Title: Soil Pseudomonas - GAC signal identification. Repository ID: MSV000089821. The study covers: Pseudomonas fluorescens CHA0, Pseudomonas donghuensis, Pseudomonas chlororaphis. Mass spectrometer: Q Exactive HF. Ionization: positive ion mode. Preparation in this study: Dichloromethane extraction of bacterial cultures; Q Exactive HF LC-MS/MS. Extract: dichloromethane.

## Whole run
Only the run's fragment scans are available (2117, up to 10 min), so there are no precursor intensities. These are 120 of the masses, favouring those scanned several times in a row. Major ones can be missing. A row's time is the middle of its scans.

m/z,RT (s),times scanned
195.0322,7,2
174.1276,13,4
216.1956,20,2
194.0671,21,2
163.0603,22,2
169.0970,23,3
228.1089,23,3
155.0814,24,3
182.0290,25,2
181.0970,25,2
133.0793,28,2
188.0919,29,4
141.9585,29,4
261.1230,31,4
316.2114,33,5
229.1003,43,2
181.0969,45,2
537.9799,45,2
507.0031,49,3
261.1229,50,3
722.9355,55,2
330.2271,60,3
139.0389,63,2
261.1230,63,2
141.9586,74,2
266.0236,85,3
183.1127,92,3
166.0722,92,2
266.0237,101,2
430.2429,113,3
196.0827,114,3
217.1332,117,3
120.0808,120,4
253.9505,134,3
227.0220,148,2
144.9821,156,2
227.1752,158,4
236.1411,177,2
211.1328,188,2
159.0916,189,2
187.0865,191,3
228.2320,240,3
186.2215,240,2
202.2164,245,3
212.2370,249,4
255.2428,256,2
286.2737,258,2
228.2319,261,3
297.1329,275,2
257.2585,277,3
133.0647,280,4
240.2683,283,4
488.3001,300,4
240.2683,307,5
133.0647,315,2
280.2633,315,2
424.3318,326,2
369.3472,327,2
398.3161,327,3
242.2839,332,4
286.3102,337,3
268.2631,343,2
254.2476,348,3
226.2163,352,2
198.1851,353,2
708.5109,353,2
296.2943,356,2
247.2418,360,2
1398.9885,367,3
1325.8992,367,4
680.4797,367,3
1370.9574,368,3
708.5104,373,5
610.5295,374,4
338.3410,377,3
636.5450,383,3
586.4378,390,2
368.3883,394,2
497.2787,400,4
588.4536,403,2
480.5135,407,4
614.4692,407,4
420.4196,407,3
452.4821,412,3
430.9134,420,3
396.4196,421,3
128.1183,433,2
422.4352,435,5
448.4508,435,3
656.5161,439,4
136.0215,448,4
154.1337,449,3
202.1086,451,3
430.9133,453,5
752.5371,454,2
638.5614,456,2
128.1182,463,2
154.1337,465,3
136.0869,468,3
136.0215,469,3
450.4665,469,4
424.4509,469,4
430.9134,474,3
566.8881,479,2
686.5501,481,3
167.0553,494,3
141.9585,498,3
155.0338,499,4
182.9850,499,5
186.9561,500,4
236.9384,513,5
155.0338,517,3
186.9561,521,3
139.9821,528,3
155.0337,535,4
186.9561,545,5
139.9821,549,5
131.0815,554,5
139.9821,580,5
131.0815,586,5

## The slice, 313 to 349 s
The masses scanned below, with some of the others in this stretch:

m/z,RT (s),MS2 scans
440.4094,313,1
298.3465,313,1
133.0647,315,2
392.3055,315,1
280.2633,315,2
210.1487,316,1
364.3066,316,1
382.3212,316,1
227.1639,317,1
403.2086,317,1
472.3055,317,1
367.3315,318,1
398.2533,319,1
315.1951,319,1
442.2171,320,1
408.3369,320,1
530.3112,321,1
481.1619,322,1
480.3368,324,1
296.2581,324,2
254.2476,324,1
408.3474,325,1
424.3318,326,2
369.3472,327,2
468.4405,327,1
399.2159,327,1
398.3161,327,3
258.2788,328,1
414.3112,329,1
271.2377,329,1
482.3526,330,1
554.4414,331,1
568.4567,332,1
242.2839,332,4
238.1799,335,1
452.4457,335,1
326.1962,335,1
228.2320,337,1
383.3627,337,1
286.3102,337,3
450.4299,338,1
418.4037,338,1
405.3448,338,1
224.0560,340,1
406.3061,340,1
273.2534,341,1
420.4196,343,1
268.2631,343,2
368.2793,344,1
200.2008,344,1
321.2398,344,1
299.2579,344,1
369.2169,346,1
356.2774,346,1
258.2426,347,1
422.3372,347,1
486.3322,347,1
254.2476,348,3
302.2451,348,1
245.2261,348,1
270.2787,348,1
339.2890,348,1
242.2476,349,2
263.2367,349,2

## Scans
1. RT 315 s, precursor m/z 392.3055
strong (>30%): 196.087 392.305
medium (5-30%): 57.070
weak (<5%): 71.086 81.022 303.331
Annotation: Best ion formula, uncertain: C26H38N3+.
Peak formulas, by exact mass:
- 392.305 precursor
- 196.087 C12H10N3+ (loss of C14H28)
- 71.086 C5H11+
- 57.070 C4H9+

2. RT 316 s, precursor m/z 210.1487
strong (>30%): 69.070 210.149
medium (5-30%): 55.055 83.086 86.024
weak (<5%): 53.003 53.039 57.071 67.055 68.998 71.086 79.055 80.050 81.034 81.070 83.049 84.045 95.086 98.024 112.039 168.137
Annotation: Likely formula C12H19NO2 ([M+H]+, ion C12H20NO2+).
Peak formulas, by exact mass:
- 210.149 precursor
- 98.024 C4H4NO2+ (loss of C8H16)
- 86.024 C3H4NO2+ (loss of C9H16)
- 83.086 C6H11+ (loss of C6H9NO2)
- 81.070 C6H9+ (loss of C6H11NO2)
- 69.070 C5H9+ (loss of C7H11NO2)
- 68.998 C3HO2+ (loss of C9H19N)
- 67.055 C5H7+ (loss of C7H13NO2)
- 57.071 C4H9+ (loss of C8H11NO2)
- 55.055 C4H7+ (loss of C8H13NO2)

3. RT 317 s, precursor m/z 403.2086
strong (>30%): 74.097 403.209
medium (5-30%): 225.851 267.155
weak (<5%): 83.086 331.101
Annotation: Composition C21H32NaO6+; not identified further. Another ion of the same compound would help confirm this.

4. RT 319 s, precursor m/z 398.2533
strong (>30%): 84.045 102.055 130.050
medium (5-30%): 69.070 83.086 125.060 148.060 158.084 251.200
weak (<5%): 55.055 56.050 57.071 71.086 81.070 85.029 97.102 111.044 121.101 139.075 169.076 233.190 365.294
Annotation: Likely formula C21H35NO6 ([M+H]+, ion C21H36NO6+). Likely class: Carboxylic acids and derivatives.
Peak formulas, by exact mass:
- 251.200 C16H27O2+ (loss of C5H9NO4)
- 233.190 C16H25O+ (loss of C5H11NO5)
- 148.060 C5H10NO4+
- 130.050 C5H8NO3+
- 125.060 C7H9O2+
- 102.055 C4H8NO2+
- 97.102 C7H13+
- 84.045 C4H6NO+
- 83.086 C6H11+
- 69.070 C5H9+
- 57.071 C4H9+
- 56.050 C3H6N+

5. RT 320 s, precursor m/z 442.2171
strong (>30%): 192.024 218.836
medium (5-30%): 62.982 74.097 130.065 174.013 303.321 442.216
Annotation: Comes out with scan 4, and together they fit one molecule, C21H35NO6, as [M+H]+ there and [M+2Na-H]+ here. Without that clue: By mass alone: 130.065 C9H8N+, 74.097 C4H12N+. Commonly read as 130.065 (indole methylene), though other structures fit.

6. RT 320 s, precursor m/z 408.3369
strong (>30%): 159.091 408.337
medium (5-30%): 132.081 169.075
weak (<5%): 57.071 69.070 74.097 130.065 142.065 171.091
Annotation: Tentative formulas, best first: C27H42N3+ 0.85. If C27H42N3+: peaks explained: 169.075 C11H9N2+, 159.091 C10H11N2+, 142.065 C10H8N+, 132.081 C9H10N+, 130.065 C9H8N+.

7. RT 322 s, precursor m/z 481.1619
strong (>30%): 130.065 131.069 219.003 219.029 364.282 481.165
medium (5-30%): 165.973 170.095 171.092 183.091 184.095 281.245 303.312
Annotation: By mass alone: 171.092 C11H11N2+, 130.065 C9H8N+. Commonly read as 130.065 (indole methylene), though other structures fit.

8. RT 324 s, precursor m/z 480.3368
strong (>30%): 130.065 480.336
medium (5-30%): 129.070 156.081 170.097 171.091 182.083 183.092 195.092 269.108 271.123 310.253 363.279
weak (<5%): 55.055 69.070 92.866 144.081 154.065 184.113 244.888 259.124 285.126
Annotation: By mass alone: 171.091 C11H11N2+, 170.097 C12H12N+, 156.081 C11H10N+, 130.065 C9H8N+, 129.070 C10H9+, 69.070 C5H9+. Commonly read as 130.065 (indole methylene), though other structures fit. Tentative formulas, best first: C33H42N3+ 0.24.

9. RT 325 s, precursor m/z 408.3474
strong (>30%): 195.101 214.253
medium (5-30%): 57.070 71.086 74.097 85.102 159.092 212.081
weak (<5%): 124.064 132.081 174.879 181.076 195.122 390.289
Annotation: Tentative formulas, best first: C25H46NO3+ 0.79. The first would be C25H45NO3 as [M+H]+. If C25H46NO3+: assigned product ions: 214.253 C14H32N+, 195.101 C11H15O3+, 85.102 C6H13+, 74.097 C4H12N+, 71.086 C5H11+, 57.070 C4H9+.

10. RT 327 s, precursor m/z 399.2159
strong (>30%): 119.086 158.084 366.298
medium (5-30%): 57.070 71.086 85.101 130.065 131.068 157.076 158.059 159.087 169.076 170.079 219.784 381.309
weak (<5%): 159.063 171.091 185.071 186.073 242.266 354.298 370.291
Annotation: By mass alone: 130.065 C9H8N+, 119.086 C9H11+, 85.101 C6H13+, 71.086 C5H11+.

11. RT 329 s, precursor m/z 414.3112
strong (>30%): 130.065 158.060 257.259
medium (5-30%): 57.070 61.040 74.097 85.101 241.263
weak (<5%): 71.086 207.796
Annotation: Tentative formulas, best first: C25H40N3O2+ 0.86. The first would be C25H39N3O2 as [M+H]+. If C25H40N3O2+: fragments: 257.259 C15H33N2O+, 158.060 C10H8NO+, 130.065 C9H8N+, 85.101 C6H13+, 74.097 C4H12N+, 71.086 C5H11+, 57.070 C4H9+.

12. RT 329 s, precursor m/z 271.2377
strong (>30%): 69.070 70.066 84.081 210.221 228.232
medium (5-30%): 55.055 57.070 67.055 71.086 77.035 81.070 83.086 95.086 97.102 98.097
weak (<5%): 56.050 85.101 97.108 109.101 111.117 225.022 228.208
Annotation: Likely formula C15H30N2O2 ([M+H]+, ion C15H31N2O2+).
Peak formulas, by exact mass:
- 228.232 C14H30NO+ (loss of HNCO)
- 210.221 C14H28N+ (loss of CH3NO2)
- 98.097 C6H12N+ (loss of C9H19NO2)
- 97.102 C7H13+ (loss of C8H18N2O2)
- 95.086 C7H11+ (loss of C8H20N2O2)
- 85.101 C6H13+ (loss of C9H18N2O2)
- 84.081 C5H10N+ (loss of C10H21NO2)
- 83.086 C6H11+ (loss of C9H20N2O2)
- 81.070 C6H9+ (loss of C9H22N2O2)
- 71.086 C5H11+
- 70.066 C4H8N+
- 69.070 C5H9+
- 67.055 C5H7+
- 57.070 C4H9+
- 55.055 C4H7+

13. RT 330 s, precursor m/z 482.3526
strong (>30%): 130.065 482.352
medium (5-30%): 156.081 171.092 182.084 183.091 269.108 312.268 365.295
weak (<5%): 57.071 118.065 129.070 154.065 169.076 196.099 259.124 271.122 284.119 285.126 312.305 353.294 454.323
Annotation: By mass alone: 171.092 C11H11N2+, 156.081 C11H10N+, 130.065 C9H8N+, 129.070 C10H9+. Commonly read as 130.065 (indole methylene), though other structures fit. Tentative formulas, best first: C33H44N3+ 0.23.

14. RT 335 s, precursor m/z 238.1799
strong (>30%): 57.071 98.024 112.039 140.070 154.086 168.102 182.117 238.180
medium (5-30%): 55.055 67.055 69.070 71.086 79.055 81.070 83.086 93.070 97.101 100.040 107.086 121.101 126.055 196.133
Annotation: Composition C14H24NO2+; not identified further.
Peak formulas, by exact mass:
- 238.180 precursor
- 196.133 C11H18NO2+ (loss of C3H6)
- 182.117 C10H16NO2+ (loss of C4H8)
- 168.102 C9H14NO2+ (loss of C5H10)
- 154.086 C8H12NO2+ (loss of C6H12)
- 140.070 C7H10NO2+ (loss of C7H14)
- 126.055 C6H8NO2+ (loss of C8H16)
- 121.101 C9H13+ (loss of C5H11NO2)
- 112.039 C5H6NO2+ (loss of C9H18)
- 107.086 C8H11+ (loss of C6H13NO2)
- 100.040 C4H6NO2+ (loss of C10H18)
- 98.024 C4H4NO2+ (loss of C10H20)
- 97.101 C7H13+ (loss of C7H11NO2)
- 93.070 C7H9+ (loss of C7H15NO2)
- 83.086 C6H11+ (loss of C8H13NO2)
- 81.070 C6H9+ (loss of C8H15NO2)
- 79.055 C6H7+ (loss of C8H17NO2)
- 71.086 C5H11+ (loss of C9H13NO2)
- 69.070 C5H9+ (loss of C9H15NO2)
- 67.055 C5H7+ (loss of C9H17NO2)
- 57.071 C4H9+ (loss of C10H15NO2)
- 55.055 C4H7+ (loss of C10H17NO2)

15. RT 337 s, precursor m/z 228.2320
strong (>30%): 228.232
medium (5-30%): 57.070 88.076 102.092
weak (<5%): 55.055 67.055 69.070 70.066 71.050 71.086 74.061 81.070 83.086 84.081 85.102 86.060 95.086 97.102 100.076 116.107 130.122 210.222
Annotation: [M+H]+ of C14H29NO: Tetradecanamide, CCCCCCCCCCCCCC(N)=O, or an isomer much like it. Likely class: Fatty Acyls.
Peak formulas, by exact mass:
- 228.232 precursor
- 130.122 C7H16NO+ (loss of C7H14)
- 116.107 C6H14NO+ (loss of C8H16)
- 102.092 C5H12NO+ (loss of C9H18)
- 100.076 C5H10NO+ (loss of C9H20)
- 97.102 C7H13+ (loss of C7H17NO)
- 95.086 C7H11+
- 88.076 C4H10NO+ (loss of C10H20)
- 85.102 C6H13+ (loss of C8H17NO)
- 84.081 C5H10N+ (loss of C9H20O)
- 83.086 C6H11+ (loss of C8H19NO)
- 81.070 C6H9+
- 74.061 C3H8NO+ (loss of C11H22)
- 71.086 C5H11+ (loss of C9H19NO)
- 71.050 C4H7O+ (loss of C10H23N)
- 70.066 C4H8N+ (loss of C10H22O)
- 69.070 C5H9+ (loss of C9H21NO)
- 67.055 C5H7+
- 57.070 C4H9+ (loss of C10H21NO)
- 55.055 C4H7+ (loss of C10H23NO)

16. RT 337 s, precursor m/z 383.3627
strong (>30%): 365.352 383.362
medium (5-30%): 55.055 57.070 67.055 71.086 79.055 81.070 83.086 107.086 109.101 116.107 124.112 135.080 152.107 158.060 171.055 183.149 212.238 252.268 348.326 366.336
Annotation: Likely formula C23H46N2O2 ([M+H]+, ion C23H47N2O2+).
Peak formulas, by exact mass:
- 383.362 precursor
- 366.336 C23H44NO2+ (loss of NH3)
- 365.352 C23H45N2O+ (loss of H2O)
- 348.326 C23H42NO+ (loss of H2O + NH3)
- 252.268 C17H34N+ (loss of C6H13NO2)
- 212.238 C14H30N+ (loss of C9H17NO2)
- 183.149 C10H19N2O+
- 152.107 C9H14NO+
- 135.080 C9H11O+
- 124.112 C8H14N+
- 116.107 C6H14NO+
- 109.101 C8H13+
- 107.086 C8H11+
- 83.086 C6H11+
- 81.070 C6H9+
- 79.055 C6H7+
- 71.086 C5H11+
- 67.055 C5H7+
- 57.070 C4H9+
- 55.055 C4H7+

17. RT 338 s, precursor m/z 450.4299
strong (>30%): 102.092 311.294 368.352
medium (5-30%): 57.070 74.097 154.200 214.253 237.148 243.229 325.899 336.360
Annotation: Composition C29H56NO2+; not identified further.
Peak formulas, by exact mass:
- 368.352 C23H46NO2+ (loss of C6H10)
- 311.294 C20H39O2+ (loss of C9H17N)
- 214.253 C14H32N+
- 102.092 C5H12NO+
- 74.097 C4H12N+
- 57.070 C4H9+

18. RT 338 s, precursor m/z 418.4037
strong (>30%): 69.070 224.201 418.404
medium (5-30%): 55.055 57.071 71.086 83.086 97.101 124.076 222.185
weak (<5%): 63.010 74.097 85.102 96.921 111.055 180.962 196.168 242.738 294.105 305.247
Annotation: Composition C28H52NO+; not identified further.
Peak formulas, by exact mass:
- 418.404 precursor
- 224.201 C14H26NO+ (loss of C14H26)
- 222.185 C14H24NO+ (loss of C14H28)
- 124.076 C7H10NO+
- 97.101 C7H13+
- 83.086 C6H11+
- 74.097 C4H12N+
- 71.086 C5H11+
- 69.070 C5H9+
- 57.071 C4H9+
- 55.055 C4H7+

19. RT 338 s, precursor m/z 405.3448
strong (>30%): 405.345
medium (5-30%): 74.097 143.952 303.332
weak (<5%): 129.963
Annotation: Appears at about the same time as scan 16, and the two masses fit one molecule, C23H46N2O2, as [M+H]+ there and [M+Na]+ here. That would make the ion C23H46N2NaO2+.

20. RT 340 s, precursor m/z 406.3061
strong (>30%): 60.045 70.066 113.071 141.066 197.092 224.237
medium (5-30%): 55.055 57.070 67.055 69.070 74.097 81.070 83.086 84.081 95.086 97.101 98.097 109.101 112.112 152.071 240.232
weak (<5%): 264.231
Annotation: By mass alone: 152.071 C8H10NO2+, 141.066 C6H9N2O2+, 113.071 C5H9N2O+, 112.112 C7H14N+, 109.101 C8H13+, 98.097 C6H12N+, 97.101 C7H13+, 95.086 C7H11+, 84.081 C5H10N+, 83.086 C6H11+, 74.097 C4H12N+. Commonly read as 84.081 (lysine or pipecolate immonium), though other structures fit.

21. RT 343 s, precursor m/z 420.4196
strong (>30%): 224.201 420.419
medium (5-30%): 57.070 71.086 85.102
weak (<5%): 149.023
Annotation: Best ion formula, uncertain: C28H54NO+.
Peak formulas, by exact mass:
- 420.419 precursor
- 224.201 C14H26NO+ (loss of C14H28)
- 85.102 C6H13+
- 71.086 C5H11+
- 57.070 C4H9+

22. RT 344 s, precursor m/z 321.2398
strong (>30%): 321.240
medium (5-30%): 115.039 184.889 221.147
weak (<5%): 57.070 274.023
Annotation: Composition C18H34NaO3+; not identified further. Another ion of the same compound would help confirm this.

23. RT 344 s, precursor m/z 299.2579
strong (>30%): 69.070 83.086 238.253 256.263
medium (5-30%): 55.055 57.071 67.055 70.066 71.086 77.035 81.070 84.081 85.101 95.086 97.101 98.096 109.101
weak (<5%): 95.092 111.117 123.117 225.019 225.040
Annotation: By mass alone: 109.101 C8H13+, 98.096 C6H12N+, 97.101 C7H13+, 95.086 C7H11+, 85.101 C6H13+, 84.081 C5H10N+, 81.070 C6H9+, 67.055 C5H7+. Commonly read as 84.081 (lysine or pipecolate immonium), though other structures fit.

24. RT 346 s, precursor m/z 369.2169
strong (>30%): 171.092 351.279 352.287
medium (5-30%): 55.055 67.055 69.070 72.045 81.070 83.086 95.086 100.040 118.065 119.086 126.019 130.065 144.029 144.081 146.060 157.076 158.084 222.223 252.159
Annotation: Likely formula C22H28N2O3 ([M+H]+, ion C22H29N2O3+). This scan alone may not settle the call.
Peak formulas, by exact mass:
- 252.159 C14H22NO3+ (loss of C8H7N)
- 171.092 C11H11N2+ (loss of C11H18O3)
- 157.076 C10H9N2+
- 146.060 C9H8NO+
- 144.081 C10H10N+
- 130.065 C9H8N+
- 126.019 C5H4NO3+
- 119.086 C9H11+
- 118.065 C8H8N+
- 100.040 C4H6NO2+
- 95.086 C7H11+
- 83.086 C6H11+
- 81.070 C6H9+
- 72.045 C3H6NO+
- 69.070 C5H9+
- 67.055 C5H7+
- 55.055 C4H7+

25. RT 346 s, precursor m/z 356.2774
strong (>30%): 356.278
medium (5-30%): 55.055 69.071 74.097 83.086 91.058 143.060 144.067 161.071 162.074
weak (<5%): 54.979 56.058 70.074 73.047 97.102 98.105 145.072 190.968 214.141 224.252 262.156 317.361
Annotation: By mass alone: 97.102 C7H13+, 83.086 C6H11+, 74.097 C4H12N+, 55.055 C4H7+.

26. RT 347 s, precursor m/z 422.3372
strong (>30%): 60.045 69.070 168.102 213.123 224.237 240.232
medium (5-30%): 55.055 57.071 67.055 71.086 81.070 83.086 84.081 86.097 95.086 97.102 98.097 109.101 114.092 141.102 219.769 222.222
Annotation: By mass alone: 141.102 C7H13N2O+, 114.092 C6H12NO+, 109.101 C8H13+, 98.097 C6H12N+, 97.102 C7H13+, 95.086 C7H11+, 86.097 C5H12N+, 84.081 C5H10N+, 83.086 C6H11+, 81.070 C6H9+. Commonly read as 86.097 (leucine or isoleucine immonium), 84.081 (lysine or pipecolate immonium), though other structures fit.

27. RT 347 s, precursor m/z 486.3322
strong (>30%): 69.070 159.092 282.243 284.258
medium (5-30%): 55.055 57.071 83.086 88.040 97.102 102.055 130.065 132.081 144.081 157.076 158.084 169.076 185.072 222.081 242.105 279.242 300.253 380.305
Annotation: Best ion formula, uncertain: C28H44N3O4+.
Peak formulas, by exact mass:
- 380.305 C25H38N3+ (loss of C3H6O4)
- 300.253 C17H34NO3+ (loss of C11H10N2O)
- 284.258 C17H34NO2+
- 282.243 C17H32NO2+
- 279.242 C17H31N2O+
- 242.105 C14H14N2O2+•
- 185.072 C11H9N2O+
- 169.076 C11H9N2+
- 159.092 C10H11N2+
- 157.076 C10H9N2+
- 144.081 C10H10N+
- 132.081 C9H10N+
- 130.065 C9H8N+
- 102.055 C4H8NO2+
- 97.102 C7H13+
- 88.040 C3H6NO2+
- 83.086 C6H11+
- 69.070 C5H9+
- 57.071 C4H9+
- 55.055 C4H7+

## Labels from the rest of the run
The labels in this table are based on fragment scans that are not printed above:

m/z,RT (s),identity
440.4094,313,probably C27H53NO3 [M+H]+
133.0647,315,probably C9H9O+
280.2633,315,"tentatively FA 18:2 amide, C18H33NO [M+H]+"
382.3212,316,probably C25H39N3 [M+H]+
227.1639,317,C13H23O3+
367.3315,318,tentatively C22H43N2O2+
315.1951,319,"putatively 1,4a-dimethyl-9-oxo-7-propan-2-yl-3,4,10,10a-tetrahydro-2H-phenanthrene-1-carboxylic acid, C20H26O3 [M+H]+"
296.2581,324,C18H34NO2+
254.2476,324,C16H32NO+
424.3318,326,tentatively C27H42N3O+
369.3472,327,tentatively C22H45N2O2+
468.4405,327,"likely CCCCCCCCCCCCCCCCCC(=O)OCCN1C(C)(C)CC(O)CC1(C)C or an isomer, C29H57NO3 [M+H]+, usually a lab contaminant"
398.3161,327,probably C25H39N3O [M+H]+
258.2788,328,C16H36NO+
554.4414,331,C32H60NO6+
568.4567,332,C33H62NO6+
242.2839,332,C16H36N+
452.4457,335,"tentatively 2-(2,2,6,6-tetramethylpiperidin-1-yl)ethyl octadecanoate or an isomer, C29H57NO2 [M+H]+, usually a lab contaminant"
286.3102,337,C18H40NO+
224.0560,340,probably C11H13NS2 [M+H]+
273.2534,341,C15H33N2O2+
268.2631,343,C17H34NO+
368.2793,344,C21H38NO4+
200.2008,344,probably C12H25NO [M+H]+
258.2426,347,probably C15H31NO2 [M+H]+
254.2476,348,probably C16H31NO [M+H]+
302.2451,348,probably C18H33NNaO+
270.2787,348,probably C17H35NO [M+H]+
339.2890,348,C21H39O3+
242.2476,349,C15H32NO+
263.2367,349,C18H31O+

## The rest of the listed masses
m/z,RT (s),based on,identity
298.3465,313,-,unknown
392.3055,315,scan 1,tentatively C26H38N3+
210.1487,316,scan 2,probably C12H19NO2 [M+H]+
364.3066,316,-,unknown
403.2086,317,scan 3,probably C21H32NaO6+
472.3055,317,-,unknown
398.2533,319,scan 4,probably C21H35NO6 [M+H]+
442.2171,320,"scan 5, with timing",probably [M+2Na-H]+ of the molecule that gives 398.2533 (C21H35NO6)
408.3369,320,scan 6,unknown
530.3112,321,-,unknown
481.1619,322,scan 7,unknown
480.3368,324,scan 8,unknown
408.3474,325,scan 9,unknown
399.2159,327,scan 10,unknown
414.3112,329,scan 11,unknown
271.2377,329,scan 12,probably C15H30N2O2 [M+H]+
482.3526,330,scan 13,unknown
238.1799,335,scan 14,C14H24NO2+
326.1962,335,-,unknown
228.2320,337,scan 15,"Tetradecanamide or an isomer, C14H29NO [M+H]+, usually a lab contaminant"
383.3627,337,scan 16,probably C23H46N2O2 [M+H]+
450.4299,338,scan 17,C29H56NO2+
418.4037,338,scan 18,C28H52NO+
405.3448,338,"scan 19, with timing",probably [M+Na]+ of the molecule that gives 383.3627 (C23H46N2O2)
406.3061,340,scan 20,unknown
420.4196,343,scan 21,tentatively C28H54NO+
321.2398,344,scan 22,probably C18H34NaO3+
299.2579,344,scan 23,unknown
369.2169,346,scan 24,probably C22H28N2O3 [M+H]+
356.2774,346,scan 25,unknown
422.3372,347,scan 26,unknown
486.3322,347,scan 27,tentatively C28H44N3O4+
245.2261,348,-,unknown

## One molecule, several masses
- At 319 s, 2 masses probably come from one molecule, C21H35NO6: 398.2533 [M+H]+ and 442.2171 [M+2Na-H]+.
- At 337 s, 2 masses probably come from one molecule, C23H46N2O2: 383.3627 [M+H]+ and 405.3448 [M+Na]+.